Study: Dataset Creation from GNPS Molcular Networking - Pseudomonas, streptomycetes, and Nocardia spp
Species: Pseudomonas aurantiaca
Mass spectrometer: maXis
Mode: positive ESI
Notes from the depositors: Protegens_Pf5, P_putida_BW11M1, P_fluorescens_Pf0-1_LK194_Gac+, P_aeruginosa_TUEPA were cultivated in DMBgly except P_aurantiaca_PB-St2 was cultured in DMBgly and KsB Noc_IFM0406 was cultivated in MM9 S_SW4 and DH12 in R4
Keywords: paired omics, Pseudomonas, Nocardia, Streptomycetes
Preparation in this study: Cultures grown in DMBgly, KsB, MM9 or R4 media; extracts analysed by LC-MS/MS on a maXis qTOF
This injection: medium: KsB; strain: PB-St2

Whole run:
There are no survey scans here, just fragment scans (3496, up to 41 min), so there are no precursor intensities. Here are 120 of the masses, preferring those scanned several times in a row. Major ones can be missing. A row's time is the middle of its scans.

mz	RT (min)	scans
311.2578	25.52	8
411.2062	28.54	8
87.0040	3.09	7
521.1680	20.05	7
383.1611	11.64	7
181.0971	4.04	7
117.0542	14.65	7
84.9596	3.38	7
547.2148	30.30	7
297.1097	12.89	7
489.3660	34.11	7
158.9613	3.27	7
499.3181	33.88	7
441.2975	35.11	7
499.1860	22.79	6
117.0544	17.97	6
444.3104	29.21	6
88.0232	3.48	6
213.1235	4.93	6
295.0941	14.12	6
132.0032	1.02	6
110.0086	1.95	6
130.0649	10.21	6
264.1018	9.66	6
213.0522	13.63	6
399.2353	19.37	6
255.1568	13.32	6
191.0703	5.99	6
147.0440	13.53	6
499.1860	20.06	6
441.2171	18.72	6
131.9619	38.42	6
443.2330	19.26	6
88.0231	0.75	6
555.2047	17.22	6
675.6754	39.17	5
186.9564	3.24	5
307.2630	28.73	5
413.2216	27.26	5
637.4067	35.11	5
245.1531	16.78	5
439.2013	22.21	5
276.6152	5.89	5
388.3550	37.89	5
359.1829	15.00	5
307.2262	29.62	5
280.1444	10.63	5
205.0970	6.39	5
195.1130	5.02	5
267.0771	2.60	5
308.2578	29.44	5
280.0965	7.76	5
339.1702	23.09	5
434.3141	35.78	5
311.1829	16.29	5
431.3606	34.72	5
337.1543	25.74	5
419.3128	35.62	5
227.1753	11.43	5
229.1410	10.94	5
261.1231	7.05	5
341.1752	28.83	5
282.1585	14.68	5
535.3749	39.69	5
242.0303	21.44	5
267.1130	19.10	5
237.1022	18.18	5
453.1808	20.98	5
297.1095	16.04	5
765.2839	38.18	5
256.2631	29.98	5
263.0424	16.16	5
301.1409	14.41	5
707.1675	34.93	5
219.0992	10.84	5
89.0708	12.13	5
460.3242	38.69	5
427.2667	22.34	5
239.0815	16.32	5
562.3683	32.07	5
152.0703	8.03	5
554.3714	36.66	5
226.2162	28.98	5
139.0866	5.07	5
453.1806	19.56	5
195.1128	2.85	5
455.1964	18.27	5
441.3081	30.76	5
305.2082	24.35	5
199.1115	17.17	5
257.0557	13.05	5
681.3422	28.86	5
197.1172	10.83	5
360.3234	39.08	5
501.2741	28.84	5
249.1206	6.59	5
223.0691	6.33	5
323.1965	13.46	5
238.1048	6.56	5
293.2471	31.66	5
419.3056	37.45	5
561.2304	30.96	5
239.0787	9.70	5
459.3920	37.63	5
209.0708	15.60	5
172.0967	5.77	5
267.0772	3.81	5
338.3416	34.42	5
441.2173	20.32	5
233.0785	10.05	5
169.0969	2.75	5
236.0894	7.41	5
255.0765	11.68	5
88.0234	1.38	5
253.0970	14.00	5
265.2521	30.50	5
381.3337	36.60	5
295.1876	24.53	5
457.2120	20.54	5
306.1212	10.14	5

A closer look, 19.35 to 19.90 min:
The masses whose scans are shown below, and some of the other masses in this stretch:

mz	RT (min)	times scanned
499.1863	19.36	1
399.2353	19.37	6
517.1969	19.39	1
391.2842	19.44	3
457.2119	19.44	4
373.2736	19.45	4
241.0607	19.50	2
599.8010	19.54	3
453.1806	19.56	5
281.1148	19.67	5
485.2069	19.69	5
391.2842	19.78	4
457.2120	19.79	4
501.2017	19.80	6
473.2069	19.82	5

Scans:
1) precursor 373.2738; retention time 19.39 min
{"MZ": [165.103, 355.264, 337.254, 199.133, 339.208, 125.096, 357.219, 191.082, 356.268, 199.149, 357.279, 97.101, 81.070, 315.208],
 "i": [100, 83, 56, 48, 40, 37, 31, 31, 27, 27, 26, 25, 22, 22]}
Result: Neutral losses: H2O to 355.264, 2 H2O to 337.254. Low-mass fragments fit 165.103 C9H13N2O+, 125.096 C8H13O+, 97.101 C7H13+, 81.070 C6H9+.

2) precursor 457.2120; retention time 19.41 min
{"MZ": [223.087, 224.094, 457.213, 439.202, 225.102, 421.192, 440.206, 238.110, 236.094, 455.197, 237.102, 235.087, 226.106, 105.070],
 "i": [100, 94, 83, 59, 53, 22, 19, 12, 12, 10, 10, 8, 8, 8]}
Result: Best ion formula, uncertain: C28H29N2O4+. Estimated probability 0.88.
Peaks: m/z 105.070 C8H9+; m/z 223.087 C14H11N2O+; m/z 224.094 C14H12N2O+•; m/z 225.102 C14H13N2O+; m/z 235.087 C15H11N2O+; m/z 236.094 C15H12N2O+•; m/z 237.102 C15H13N2O+; m/z 238.110 C15H14N2O+•; m/z 421.192 C28H25N2O2+; m/z 439.202 C28H27N2O3+; m/z 457.213 C28H29N2O4+ precursor

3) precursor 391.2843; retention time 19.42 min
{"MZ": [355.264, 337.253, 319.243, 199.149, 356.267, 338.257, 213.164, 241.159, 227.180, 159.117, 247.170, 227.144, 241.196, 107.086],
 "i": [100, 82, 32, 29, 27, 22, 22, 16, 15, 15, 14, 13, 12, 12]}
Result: Ion formula C24H39O4+; adduct and structure open. Estimated probability 1.00. Likely class: Steroids and steroid derivatives.
Structure candidates, most likely first: 0.26 Apocholic acid, CC(CCC(=O)O)C1CCC2=C3CCC4CC(O)CCC4(C)C3CC(O)C21C as [M+H]+; 0.05 3a,7k-chenodeoxy-cholic-acid, CC(CCC(=O)O)C1CCC2C3C(=O)CC4CC(O)CCC4(C)C3CCC12C as [M+H]+; 0.05 cholic acid, CC(CCC(=O)O)C1CCC2C3C(O)CC4CC(O)CCC4(C)C3CC(O)C12C as [M+H-H2O]+; 0.03 3alpha,12alpha,15alpha-Trihydroxy-5beta-cholan-24-oic Acid, CC(CCC(=O)O)C1CC(O)C2C3CCC4CC(O)CCC4(C)C3CC(O)C12C as [M+H-H2O]+; 0.03 3alpha,11beta,12beta-Trihydroxy-5beta-cholan-24-oic Acid, CC(CCC(=O)O)C1CCC2C3CCC4CC(O)CCC4(C)C3C(O)C(O)C12C as [M+H-H2O]+; 0.58 not listed
Peaks: m/z 107.086 C8H11+; m/z 159.117 C12H15+; m/z 199.149 C15H19+; m/z 213.164 C16H21+; m/z 227.180 C17H23+; m/z 241.196 C18H25+; m/z 247.170 C16H23O2+; m/z 319.243 C24H31+; m/z 337.253 C24H33O+; m/z 355.264 C24H35O2+

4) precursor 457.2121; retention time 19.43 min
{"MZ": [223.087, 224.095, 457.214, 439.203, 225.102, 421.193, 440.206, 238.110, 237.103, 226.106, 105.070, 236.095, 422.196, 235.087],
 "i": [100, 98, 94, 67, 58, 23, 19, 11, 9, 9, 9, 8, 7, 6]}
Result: Best ion formula, uncertain: C28H29N2O4+. Estimated probability 0.88.
Peaks: m/z 105.070 C8H9+; m/z 223.087 C14H11N2O+; m/z 224.095 C14H12N2O+•; m/z 225.102 C14H13N2O+; m/z 235.087 C15H11N2O+; m/z 237.103 C15H13N2O+; m/z 238.110 C15H14N2O+•; m/z 421.193 C28H25N2O2+; m/z 439.203 C28H27N2O3+; m/z 457.214 C28H29N2O4+ precursor

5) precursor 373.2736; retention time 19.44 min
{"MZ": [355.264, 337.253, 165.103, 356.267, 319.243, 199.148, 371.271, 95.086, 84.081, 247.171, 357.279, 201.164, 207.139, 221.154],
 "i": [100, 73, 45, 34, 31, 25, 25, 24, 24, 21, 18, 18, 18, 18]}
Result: Neutral losses: H2O to 355.264, 2 H2O to 337.253, 3 H2O to 319.243. Low-mass fragments fit 165.103 C9H13N2O+, 95.086 C7H11+, 84.081 C5H10N+.

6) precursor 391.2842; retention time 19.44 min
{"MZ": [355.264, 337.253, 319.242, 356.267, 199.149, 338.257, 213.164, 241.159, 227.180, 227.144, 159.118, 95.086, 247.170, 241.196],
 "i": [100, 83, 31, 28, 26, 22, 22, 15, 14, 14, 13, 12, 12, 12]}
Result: Ion formula C24H39O4+; adduct and structure open. Estimated probability 1.00. Likely class: Steroids and steroid derivatives.
Structure candidates, most likely first: 0.26 Apocholic acid, CC(CCC(=O)O)C1CCC2=C3CCC4CC(O)CCC4(C)C3CC(O)C21C as [M+H]+; 0.08 3a,7k-chenodeoxy-cholic-acid, CC(CCC(=O)O)C1CCC2C3C(=O)CC4CC(O)CCC4(C)C3CCC12C as [M+H]+; 0.07 cholic acid, CC(CCC(=O)O)C1CCC2C3C(O)CC4CC(O)CCC4(C)C3CC(O)C12C as [M+H-H2O]+; 0.05 3alpha,12alpha,15alpha-Trihydroxy-5beta-cholan-24-oic Acid, CC(CCC(=O)O)C1CC(O)C2C3CCC4CC(O)CCC4(C)C3CC(O)C12C as [M+H-H2O]+; 0.04 3alpha,11beta,12beta-Trihydroxy-5beta-cholan-24-oic Acid, CC(CCC(=O)O)C1CCC2C3CCC4CC(O)CCC4(C)C3C(O)C(O)C12C as [M+H-H2O]+; 0.50 not listed
Peaks: m/z 95.086 C7H11+; m/z 159.118 C12H15+; m/z 199.149 C15H19+; m/z 213.164 C16H21+; m/z 227.180 C17H23+; m/z 241.196 C18H25+; m/z 247.170 C16H23O2+; m/z 319.242 C24H31+; m/z 337.253 C24H33O+; m/z 355.264 C24H35O2+

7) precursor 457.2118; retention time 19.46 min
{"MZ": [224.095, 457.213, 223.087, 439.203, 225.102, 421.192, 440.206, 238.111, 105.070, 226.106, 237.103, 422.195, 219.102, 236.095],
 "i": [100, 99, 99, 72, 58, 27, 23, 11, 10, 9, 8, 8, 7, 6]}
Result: Best ion formula, uncertain: C28H29N2O4+. Estimated probability 0.88.
Peaks: m/z 105.070 C8H9+; m/z 219.102 C13H15O3+; m/z 223.087 C14H11N2O+; m/z 224.095 C14H12N2O+•; m/z 225.102 C14H13N2O+; m/z 237.103 C15H13N2O+; m/z 238.111 C15H14N2O+•; m/z 421.192 C28H25N2O2+; m/z 439.203 C28H27N2O3+; m/z 457.213 C28H29N2O4+ precursor

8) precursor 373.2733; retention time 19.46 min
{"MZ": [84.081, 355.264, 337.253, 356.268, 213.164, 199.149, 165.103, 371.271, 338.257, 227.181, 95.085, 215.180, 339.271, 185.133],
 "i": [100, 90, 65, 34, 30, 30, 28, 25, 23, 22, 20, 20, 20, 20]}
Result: Neutral losses: H2O to 355.264, 2 H2O to 337.253. Low-mass fragments fit 165.103 C9H13N2O+, 95.085 C7H11+, 84.081 C5H10N+.

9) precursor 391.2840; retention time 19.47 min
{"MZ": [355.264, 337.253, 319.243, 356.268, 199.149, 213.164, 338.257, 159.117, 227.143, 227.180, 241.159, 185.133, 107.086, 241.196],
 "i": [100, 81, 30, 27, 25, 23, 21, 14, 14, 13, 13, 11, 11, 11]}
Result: Ion formula C24H39O4+; adduct and structure open. Estimated probability 1.00. Likely class: Steroids and steroid derivatives.
Structure candidates, most likely first: 0.29 Apocholic acid, CC(CCC(=O)O)C1CCC2=C3CCC4CC(O)CCC4(C)C3CC(O)C21C as [M+H]+; 0.11 cholic acid, CC(CCC(=O)O)C1CCC2C3C(O)CC4CC(O)CCC4(C)C3CC(O)C12C as [M+H-H2O]+; 0.08 3a,7k-chenodeoxy-cholic-acid, CC(CCC(=O)O)C1CCC2C3C(=O)CC4CC(O)CCC4(C)C3CCC12C as [M+H]+; 0.05 3alpha,11beta,12beta-Trihydroxy-5beta-cholan-24-oic Acid, CC(CCC(=O)O)C1CCC2C3CCC4CC(O)CCC4(C)C3C(O)C(O)C12C as [M+H-H2O]+; 0.05 3alpha,12alpha,15alpha-Trihydroxy-5beta-cholan-24-oic Acid, CC(CCC(=O)O)C1CC(O)C2C3CCC4CC(O)CCC4(C)C3CC(O)C12C as [M+H-H2O]+; 0.42 not listed
Peaks: m/z 107.086 C8H11+; m/z 159.117 C12H15+; m/z 185.133 C14H17+; m/z 199.149 C15H19+; m/z 213.164 C16H21+; m/z 227.180 C17H23+; m/z 241.196 C18H25+; m/z 319.243 C24H31+; m/z 337.253 C24H33O+; m/z 355.264 C24H35O2+

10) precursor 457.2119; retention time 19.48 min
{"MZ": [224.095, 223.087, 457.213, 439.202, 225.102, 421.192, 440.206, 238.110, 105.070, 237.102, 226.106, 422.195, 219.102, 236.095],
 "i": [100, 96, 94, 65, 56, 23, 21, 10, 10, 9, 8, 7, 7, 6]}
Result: Best ion formula, uncertain: C28H29N2O4+. Estimated probability 0.88.
Peaks: m/z 105.070 C8H9+; m/z 219.102 C13H15O3+; m/z 223.087 C14H11N2O+; m/z 224.095 C14H12N2O+•; m/z 225.102 C14H13N2O+; m/z 237.102 C15H13N2O+; m/z 238.110 C15H14N2O+•; m/z 421.192 C28H25N2O2+; m/z 439.202 C28H27N2O3+; m/z 457.213 C28H29N2O4+ precursor

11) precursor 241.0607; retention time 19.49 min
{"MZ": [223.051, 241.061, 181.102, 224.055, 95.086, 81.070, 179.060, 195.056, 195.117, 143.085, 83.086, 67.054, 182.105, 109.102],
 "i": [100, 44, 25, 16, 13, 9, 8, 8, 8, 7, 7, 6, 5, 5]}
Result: Likely formula C13H8N2O3 ([M+H]+, ion C13H9N2O3+). Estimated probability 0.90. Likely class: Diazanaphthalenes.
Structure candidates for C13H8N2O3 [M+H]+, most likely first: 0.17 2-Hydroxyphenanzine-1-Carboxylic acid, O=C(O)c1c2[nH]c3ccccc3nc-2ccc1=O; 0.16 6-hydroxyphenazine-1-carboxylic acid, O=C(O)c1cccc2nc3c(O)cccc3nc12; 0.07 1,4-DPCA, O=C(O)c1c[nH]c2c(ccc3cccnc32)c1=O; 0.60 not listed
Peaks: m/z 179.060 C12H7N2+; m/z 195.056 C12H7N2O+; m/z 223.051 C13H7N2O2+; m/z 241.061 C13H9N2O3+ precursor

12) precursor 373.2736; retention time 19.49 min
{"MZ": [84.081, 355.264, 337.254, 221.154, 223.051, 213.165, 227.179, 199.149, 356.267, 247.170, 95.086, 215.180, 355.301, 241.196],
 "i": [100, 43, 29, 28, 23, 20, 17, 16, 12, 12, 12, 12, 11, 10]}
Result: Neutral losses: H2O to 355.264, 2 H2O to 337.254. Low-mass fragments fit 95.086 C7H11+, 84.081 C5H10N+.

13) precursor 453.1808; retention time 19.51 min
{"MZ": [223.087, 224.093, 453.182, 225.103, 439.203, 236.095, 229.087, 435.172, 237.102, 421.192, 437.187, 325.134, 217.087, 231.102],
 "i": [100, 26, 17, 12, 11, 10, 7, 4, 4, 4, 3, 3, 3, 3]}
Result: Best ion formula, uncertain: C28H25N2O4+. Estimated probability 0.65.
Peaks: m/z 223.087 C14H11N2O+; m/z 225.103 C14H13N2O+; m/z 229.087 C14H13O3+; m/z 236.095 C15H12N2O+•; m/z 435.172 C28H23N2O3+; m/z 453.182 C28H25N2O4+ precursor

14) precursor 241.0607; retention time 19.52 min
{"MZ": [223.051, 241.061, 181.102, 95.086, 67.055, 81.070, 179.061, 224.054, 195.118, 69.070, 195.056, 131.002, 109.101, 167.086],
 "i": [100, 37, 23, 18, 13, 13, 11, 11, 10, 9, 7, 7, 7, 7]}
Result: Neutral losses: H2O to 223.051. Tentative formulas, best first: C13H9N2O3+ 0.93. If right, neutral C13H8N2O3, [M+H]+. Assuming C13H9N2O3+: fragments: 223.051 C13H7N2O2+, 195.056 C12H7N2O+, 179.061 C12H7N2+.

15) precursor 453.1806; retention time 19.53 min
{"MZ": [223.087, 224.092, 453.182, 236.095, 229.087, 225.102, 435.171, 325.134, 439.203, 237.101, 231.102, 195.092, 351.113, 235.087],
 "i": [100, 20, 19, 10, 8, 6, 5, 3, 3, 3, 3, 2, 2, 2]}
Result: Best ion formula, uncertain: C28H25N2O4+. Estimated probability 0.65.
Peaks: m/z 223.087 C14H11N2O+; m/z 225.102 C14H13N2O+; m/z 229.087 C14H13O3+; m/z 236.095 C15H12N2O+•; m/z 435.171 C28H23N2O3+; m/z 453.182 C28H25N2O4+ precursor

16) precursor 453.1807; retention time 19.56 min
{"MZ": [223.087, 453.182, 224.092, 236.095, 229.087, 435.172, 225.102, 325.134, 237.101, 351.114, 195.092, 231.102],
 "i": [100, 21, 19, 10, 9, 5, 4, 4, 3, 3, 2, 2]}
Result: Best ion formula, uncertain: C28H25N2O4+. Estimated probability 0.65.
Peaks: m/z 223.087 C14H11N2O+; m/z 225.102 C14H13N2O+; m/z 229.087 C14H13O3+; m/z 236.095 C15H12N2O+•; m/z 435.172 C28H23N2O3+; m/z 453.182 C28H25N2O4+ precursor

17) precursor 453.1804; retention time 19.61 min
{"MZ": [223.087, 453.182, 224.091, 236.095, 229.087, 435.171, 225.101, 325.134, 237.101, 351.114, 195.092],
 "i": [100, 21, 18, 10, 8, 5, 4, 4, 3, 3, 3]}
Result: Best ion formula, uncertain: C28H25N2O4+. Estimated probability 0.65.
Peaks: m/z 223.087 C14H11N2O+; m/z 229.087 C14H13O3+; m/z 236.095 C15H12N2O+•; m/z 435.171 C28H23N2O3+; m/z 453.182 C28H25N2O4+ precursor

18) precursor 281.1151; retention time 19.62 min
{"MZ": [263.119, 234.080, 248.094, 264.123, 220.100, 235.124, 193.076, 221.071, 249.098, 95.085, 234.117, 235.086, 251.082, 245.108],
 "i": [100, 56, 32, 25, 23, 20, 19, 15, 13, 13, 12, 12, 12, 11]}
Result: Reads as iron adduct ion (FeC10H24N3ONa+). Estimated probability 0.55.

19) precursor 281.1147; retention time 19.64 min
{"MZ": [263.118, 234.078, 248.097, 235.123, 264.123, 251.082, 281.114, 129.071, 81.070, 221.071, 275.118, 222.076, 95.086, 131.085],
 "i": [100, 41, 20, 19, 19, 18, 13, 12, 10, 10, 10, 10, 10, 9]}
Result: Reads as iron adduct ion (FeC10H24N3ONa+). Estimated probability 0.55.

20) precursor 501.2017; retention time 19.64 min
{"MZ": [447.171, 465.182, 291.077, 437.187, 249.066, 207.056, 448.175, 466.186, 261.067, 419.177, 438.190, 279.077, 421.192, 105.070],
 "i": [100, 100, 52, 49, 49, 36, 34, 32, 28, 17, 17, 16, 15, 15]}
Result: Likely formula C29H28N2O6 ([M+H]+, ion C29H29N2O6+). Estimated probability 0.88.
Peaks: m/z 105.070 C8H9+; m/z 207.056 C13H7N2O+; m/z 249.066 C15H9N2O2+; m/z 261.067 C16H9N2O2+; m/z 279.077 C16H11N2O3+; m/z 291.077 C17H11N2O3+; m/z 419.177 C28H23N2O2+; m/z 421.192 C28H25N2O2+; m/z 437.187 C28H25N2O3+; m/z 447.171 C29H23N2O3+; m/z 465.182 C29H25N2O4+

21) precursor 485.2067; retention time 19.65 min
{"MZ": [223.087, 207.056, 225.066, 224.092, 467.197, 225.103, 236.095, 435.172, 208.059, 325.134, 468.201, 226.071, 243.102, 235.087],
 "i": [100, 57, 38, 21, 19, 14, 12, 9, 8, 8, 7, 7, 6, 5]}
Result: Likely formula C29H28N2O5 ([M+H]+, ion C29H29N2O5+). Estimated probability 0.82.
Peaks: m/z 207.056 C13H7N2O+; m/z 223.087 C14H11N2O+; m/z 225.066 C13H9N2O2+; m/z 225.103 C14H13N2O+; m/z 235.087 C15H11N2O+; m/z 236.095 C15H12N2O+•; m/z 243.102 C15H15O3+; m/z 325.134 C22H17N2O+; m/z 435.172 C28H23N2O3+; m/z 467.197 C29H27N2O4+

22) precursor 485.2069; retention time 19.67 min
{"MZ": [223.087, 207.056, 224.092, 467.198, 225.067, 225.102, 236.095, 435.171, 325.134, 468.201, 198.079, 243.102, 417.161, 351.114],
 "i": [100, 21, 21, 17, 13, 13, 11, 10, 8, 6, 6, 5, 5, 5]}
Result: Likely formula C29H28N2O5 ([M+H]+, ion C29H29N2O5+). Estimated probability 0.82.
Peaks: m/z 207.056 C13H7N2O+; m/z 223.087 C14H11N2O+; m/z 225.067 C13H9N2O2+; m/z 225.102 C14H13N2O+; m/z 236.095 C15H12N2O+•; m/z 243.102 C15H15O3+; m/z 325.134 C22H17N2O+; m/z 351.114 C23H15N2O2+; m/z 417.161 C28H21N2O2+; m/z 435.171 C28H23N2O3+; m/z 467.198 C29H27N2O4+

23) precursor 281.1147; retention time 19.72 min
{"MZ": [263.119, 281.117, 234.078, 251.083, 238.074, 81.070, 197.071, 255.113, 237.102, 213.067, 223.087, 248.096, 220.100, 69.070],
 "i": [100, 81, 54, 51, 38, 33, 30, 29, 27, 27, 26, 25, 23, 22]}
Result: Low-mass fragments fit 81.070 C6H9+, 69.070 C5H9+.

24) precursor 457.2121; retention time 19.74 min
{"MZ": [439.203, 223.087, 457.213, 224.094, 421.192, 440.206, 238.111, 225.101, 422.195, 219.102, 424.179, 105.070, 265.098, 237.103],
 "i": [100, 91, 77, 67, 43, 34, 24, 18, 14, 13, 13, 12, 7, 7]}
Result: Best ion formula, uncertain: C28H29N2O4+. Estimated probability 0.88.
Peaks: m/z 105.070 C8H9+; m/z 219.102 C13H15O3+; m/z 223.087 C14H11N2O+; m/z 224.094 C14H12N2O+•; m/z 225.101 C11H15NO4+•; m/z 237.103 C15H13N2O+; m/z 238.111 C15H14N2O+•; m/z 265.098 C16H13N2O2+; m/z 421.192 C28H25N2O2+; m/z 424.179 C27H24N2O3+•; m/z 439.203 C28H27N2O3+; m/z 457.213 C28H29N2O4+ precursor

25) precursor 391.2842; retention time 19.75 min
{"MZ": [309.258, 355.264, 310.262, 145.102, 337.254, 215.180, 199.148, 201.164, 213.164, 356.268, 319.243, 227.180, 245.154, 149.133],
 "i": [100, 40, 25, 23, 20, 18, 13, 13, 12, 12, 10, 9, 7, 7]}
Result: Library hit: 12-Ketolithocholic acid; C24H38O4; [M+H]+; CC(CCC(=O)O)C1CCC2C3CCC4CC(O)CCC4(C)C3CC(=O)C12C. (Lipids and lipid-like molecules / Steroids and steroid derivatives).
Peaks: m/z 145.102 C11H13+; m/z 149.133 C11H17+; m/z 199.148 C15H19+; m/z 201.164 C15H21+; m/z 213.164 C16H21+; m/z 215.180 C16H23+; m/z 227.180 C17H23+; m/z 245.154 C16H21O2+; m/z 309.258 C23H33+; m/z 319.243 C24H31+; m/z 337.254 C24H33O+; m/z 355.264 C24H35O2+

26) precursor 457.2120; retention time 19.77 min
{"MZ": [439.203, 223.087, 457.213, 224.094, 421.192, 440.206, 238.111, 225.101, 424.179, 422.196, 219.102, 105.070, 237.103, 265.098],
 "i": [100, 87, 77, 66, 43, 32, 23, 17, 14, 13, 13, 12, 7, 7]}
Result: Best ion formula, uncertain: C28H29N2O4+. Estimated probability 0.88.
Peaks: m/z 105.070 C8H9+; m/z 219.102 C13H15O3+; m/z 223.087 C14H11N2O+; m/z 224.094 C14H12N2O+•; m/z 225.101 C11H15NO4+•; m/z 237.103 C15H13N2O+; m/z 238.111 C15H14N2O+•; m/z 265.098 C16H13N2O2+; m/z 421.192 C28H25N2O2+; m/z 424.179 C27H24N2O3+•; m/z 439.203 C28H27N2O3+; m/z 457.213 C28H29N2O4+ precursor

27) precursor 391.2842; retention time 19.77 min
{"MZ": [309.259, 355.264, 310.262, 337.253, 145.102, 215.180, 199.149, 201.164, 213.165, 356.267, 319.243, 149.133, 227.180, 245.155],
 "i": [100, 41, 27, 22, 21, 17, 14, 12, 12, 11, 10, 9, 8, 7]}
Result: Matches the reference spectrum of 12-Ketolithocholic acid. Formula C24H38O4, ion [M+H]+, structure C(C)(CCC(=O)O)C1CCC2C3CCC4CC(O)CCC4(C)C3CC(=O)C12C. (Lipids and lipid-like molecules / Steroids and steroid derivatives).
Peaks: m/z 145.102 C11H13+; m/z 149.133 C11H17+; m/z 199.149 C15H19+; m/z 201.164 C15H21+; m/z 213.165 C16H21+; m/z 215.180 C16H23+; m/z 227.180 C17H23+; m/z 245.155 C16H21O2+; m/z 309.259 C23H33+; m/z 319.243 C24H31+; m/z 337.253 C24H33O+; m/z 355.264 C24H35O2+

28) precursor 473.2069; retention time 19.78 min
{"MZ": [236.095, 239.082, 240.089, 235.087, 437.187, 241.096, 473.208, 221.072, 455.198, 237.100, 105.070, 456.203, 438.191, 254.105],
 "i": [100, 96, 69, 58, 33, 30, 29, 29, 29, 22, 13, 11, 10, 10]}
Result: Likely formula C28H28N2O5 ([M+H]+, ion C28H29N2O5+). Estimated probability 0.95.
Peaks: m/z 105.070 C8H9+; m/z 221.072 C14H9N2O+; m/z 235.087 C15H11N2O+; m/z 236.095 C15H12N2O+•; m/z 239.082 C14H11N2O2+; m/z 240.089 C14H12N2O2+•; m/z 254.105 C15H14N2O2+•; m/z 437.187 C28H25N2O3+; m/z 455.198 C28H27N2O4+; m/z 473.208 C28H29N2O5+ precursor

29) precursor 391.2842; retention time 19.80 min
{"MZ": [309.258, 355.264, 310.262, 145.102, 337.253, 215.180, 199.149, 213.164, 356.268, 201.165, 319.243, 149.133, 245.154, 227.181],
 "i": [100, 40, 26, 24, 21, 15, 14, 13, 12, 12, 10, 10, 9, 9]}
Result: 12-Ketolithocholic acid, C24H38O4, [M+H]+, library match (level 2). SMILES CC(CCC(=O)O)C1CCC2C3CCC4CC(O)CCC4(C)C3CC(=O)C12C. Belongs to Lipids and lipid-like molecules > Steroids and steroid derivatives.
Peaks: m/z 145.102 C11H13+; m/z 149.133 C11H17+; m/z 199.149 C15H19+; m/z 201.165 C15H21+; m/z 213.164 C16H21+; m/z 215.180 C16H23+; m/z 227.181 C17H23+; m/z 245.154 C16H21O2+; m/z 309.258 C23H33+; m/z 319.243 C24H31+; m/z 337.253 C24H33O+; m/z 355.264 C24H35O2+

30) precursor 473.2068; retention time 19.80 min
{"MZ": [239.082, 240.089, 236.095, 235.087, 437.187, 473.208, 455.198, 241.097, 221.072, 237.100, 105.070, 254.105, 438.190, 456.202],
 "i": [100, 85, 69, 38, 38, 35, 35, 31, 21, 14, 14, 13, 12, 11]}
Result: Likely formula C28H28N2O5 ([M+H]+, ion C28H29N2O5+). Estimated probability 0.79.
Peaks: m/z 105.070 C8H9+; m/z 221.072 C14H9N2O+; m/z 235.087 C15H11N2O+; m/z 236.095 C15H12N2O+•; m/z 239.082 C14H11N2O2+; m/z 240.089 C14H12N2O2+•; m/z 254.105 C15H14N2O2+•; m/z 437.187 C28H25N2O3+; m/z 455.198 C28H27N2O4+; m/z 473.208 C28H29N2O5+ precursor

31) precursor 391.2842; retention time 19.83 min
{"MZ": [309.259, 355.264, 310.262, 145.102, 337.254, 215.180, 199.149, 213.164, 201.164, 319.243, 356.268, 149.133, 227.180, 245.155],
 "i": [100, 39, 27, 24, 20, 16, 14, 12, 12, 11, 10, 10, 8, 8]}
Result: [M+H]+ of 12-Ketolithocholic acid (C24H38O4); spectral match. CC(CCC(=O)O)C1CCC2C3CCC4CC(O)CCC4(C)C3CC(=O)C12C. Compound class: Lipids and lipid-like molecules / Steroids and steroid derivatives.
Peaks: m/z 145.102 C11H13+; m/z 149.133 C11H17+; m/z 199.149 C15H19+; m/z 201.164 C15H21+; m/z 213.164 C16H21+; m/z 215.180 C16H23+; m/z 227.180 C17H23+; m/z 245.155 C16H21O2+; m/z 309.259 C23H33+; m/z 319.243 C24H31+; m/z 337.254 C24H33O+; m/z 355.264 C24H35O2+

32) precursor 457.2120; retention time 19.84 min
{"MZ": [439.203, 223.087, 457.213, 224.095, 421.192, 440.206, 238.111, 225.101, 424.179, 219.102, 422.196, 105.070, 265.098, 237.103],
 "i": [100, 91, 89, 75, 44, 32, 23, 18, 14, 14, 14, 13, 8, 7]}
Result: Best ion formula, uncertain: C28H29N2O4+. Estimated probability 0.88.
Peaks: m/z 105.070 C8H9+; m/z 219.102 C13H15O3+; m/z 223.087 C14H11N2O+; m/z 224.095 C14H12N2O+•; m/z 237.103 C15H13N2O+; m/z 238.111 C15H14N2O+•; m/z 265.098 C16H13N2O2+; m/z 421.192 C28H25N2O2+; m/z 424.179 C27H24N2O3+•; m/z 439.203 C28H27N2O3+; m/z 457.213 C28H29N2O4+ precursor

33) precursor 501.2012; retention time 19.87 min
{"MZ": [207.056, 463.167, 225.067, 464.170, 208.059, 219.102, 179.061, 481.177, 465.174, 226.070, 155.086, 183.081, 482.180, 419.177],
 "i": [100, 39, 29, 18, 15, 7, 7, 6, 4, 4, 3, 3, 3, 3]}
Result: Likely formula C29H28N2O6 ([M+H]+, ion C29H29N2O6+). A better scan would help confirm this. Estimated probability 0.72.
Peaks: m/z 179.061 C12H7N2+; m/z 207.056 C13H7N2O+; m/z 219.102 C13H15O3+; m/z 225.067 C13H9N2O2+

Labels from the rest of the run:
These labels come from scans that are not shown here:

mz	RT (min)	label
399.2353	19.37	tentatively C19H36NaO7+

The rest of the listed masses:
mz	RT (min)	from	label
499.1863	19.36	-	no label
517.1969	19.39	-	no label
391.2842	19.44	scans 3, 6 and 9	C24H39O4+
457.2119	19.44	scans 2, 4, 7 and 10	tentatively C28H29N2O4+
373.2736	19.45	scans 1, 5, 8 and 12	no label
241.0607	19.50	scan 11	probably C13H8N2O3 [M+H]+
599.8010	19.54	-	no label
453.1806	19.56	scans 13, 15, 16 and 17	tentatively C28H25N2O4+
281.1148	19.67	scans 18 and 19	probably an iron adduct ion
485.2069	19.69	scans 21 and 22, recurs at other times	probably C29H28N2O5 [M+H]+ (perhaps background, or a peak's tail)
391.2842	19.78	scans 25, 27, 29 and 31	putatively 12-Ketolithocholic acid, C24H38O4 [M+H]+
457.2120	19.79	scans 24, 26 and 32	tentatively C28H29N2O4+
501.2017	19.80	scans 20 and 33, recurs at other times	probably C29H28N2O6 [M+H]+ (perhaps background, or a peak's tail)
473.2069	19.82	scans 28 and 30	probably C28H28N2O5 [M+H]+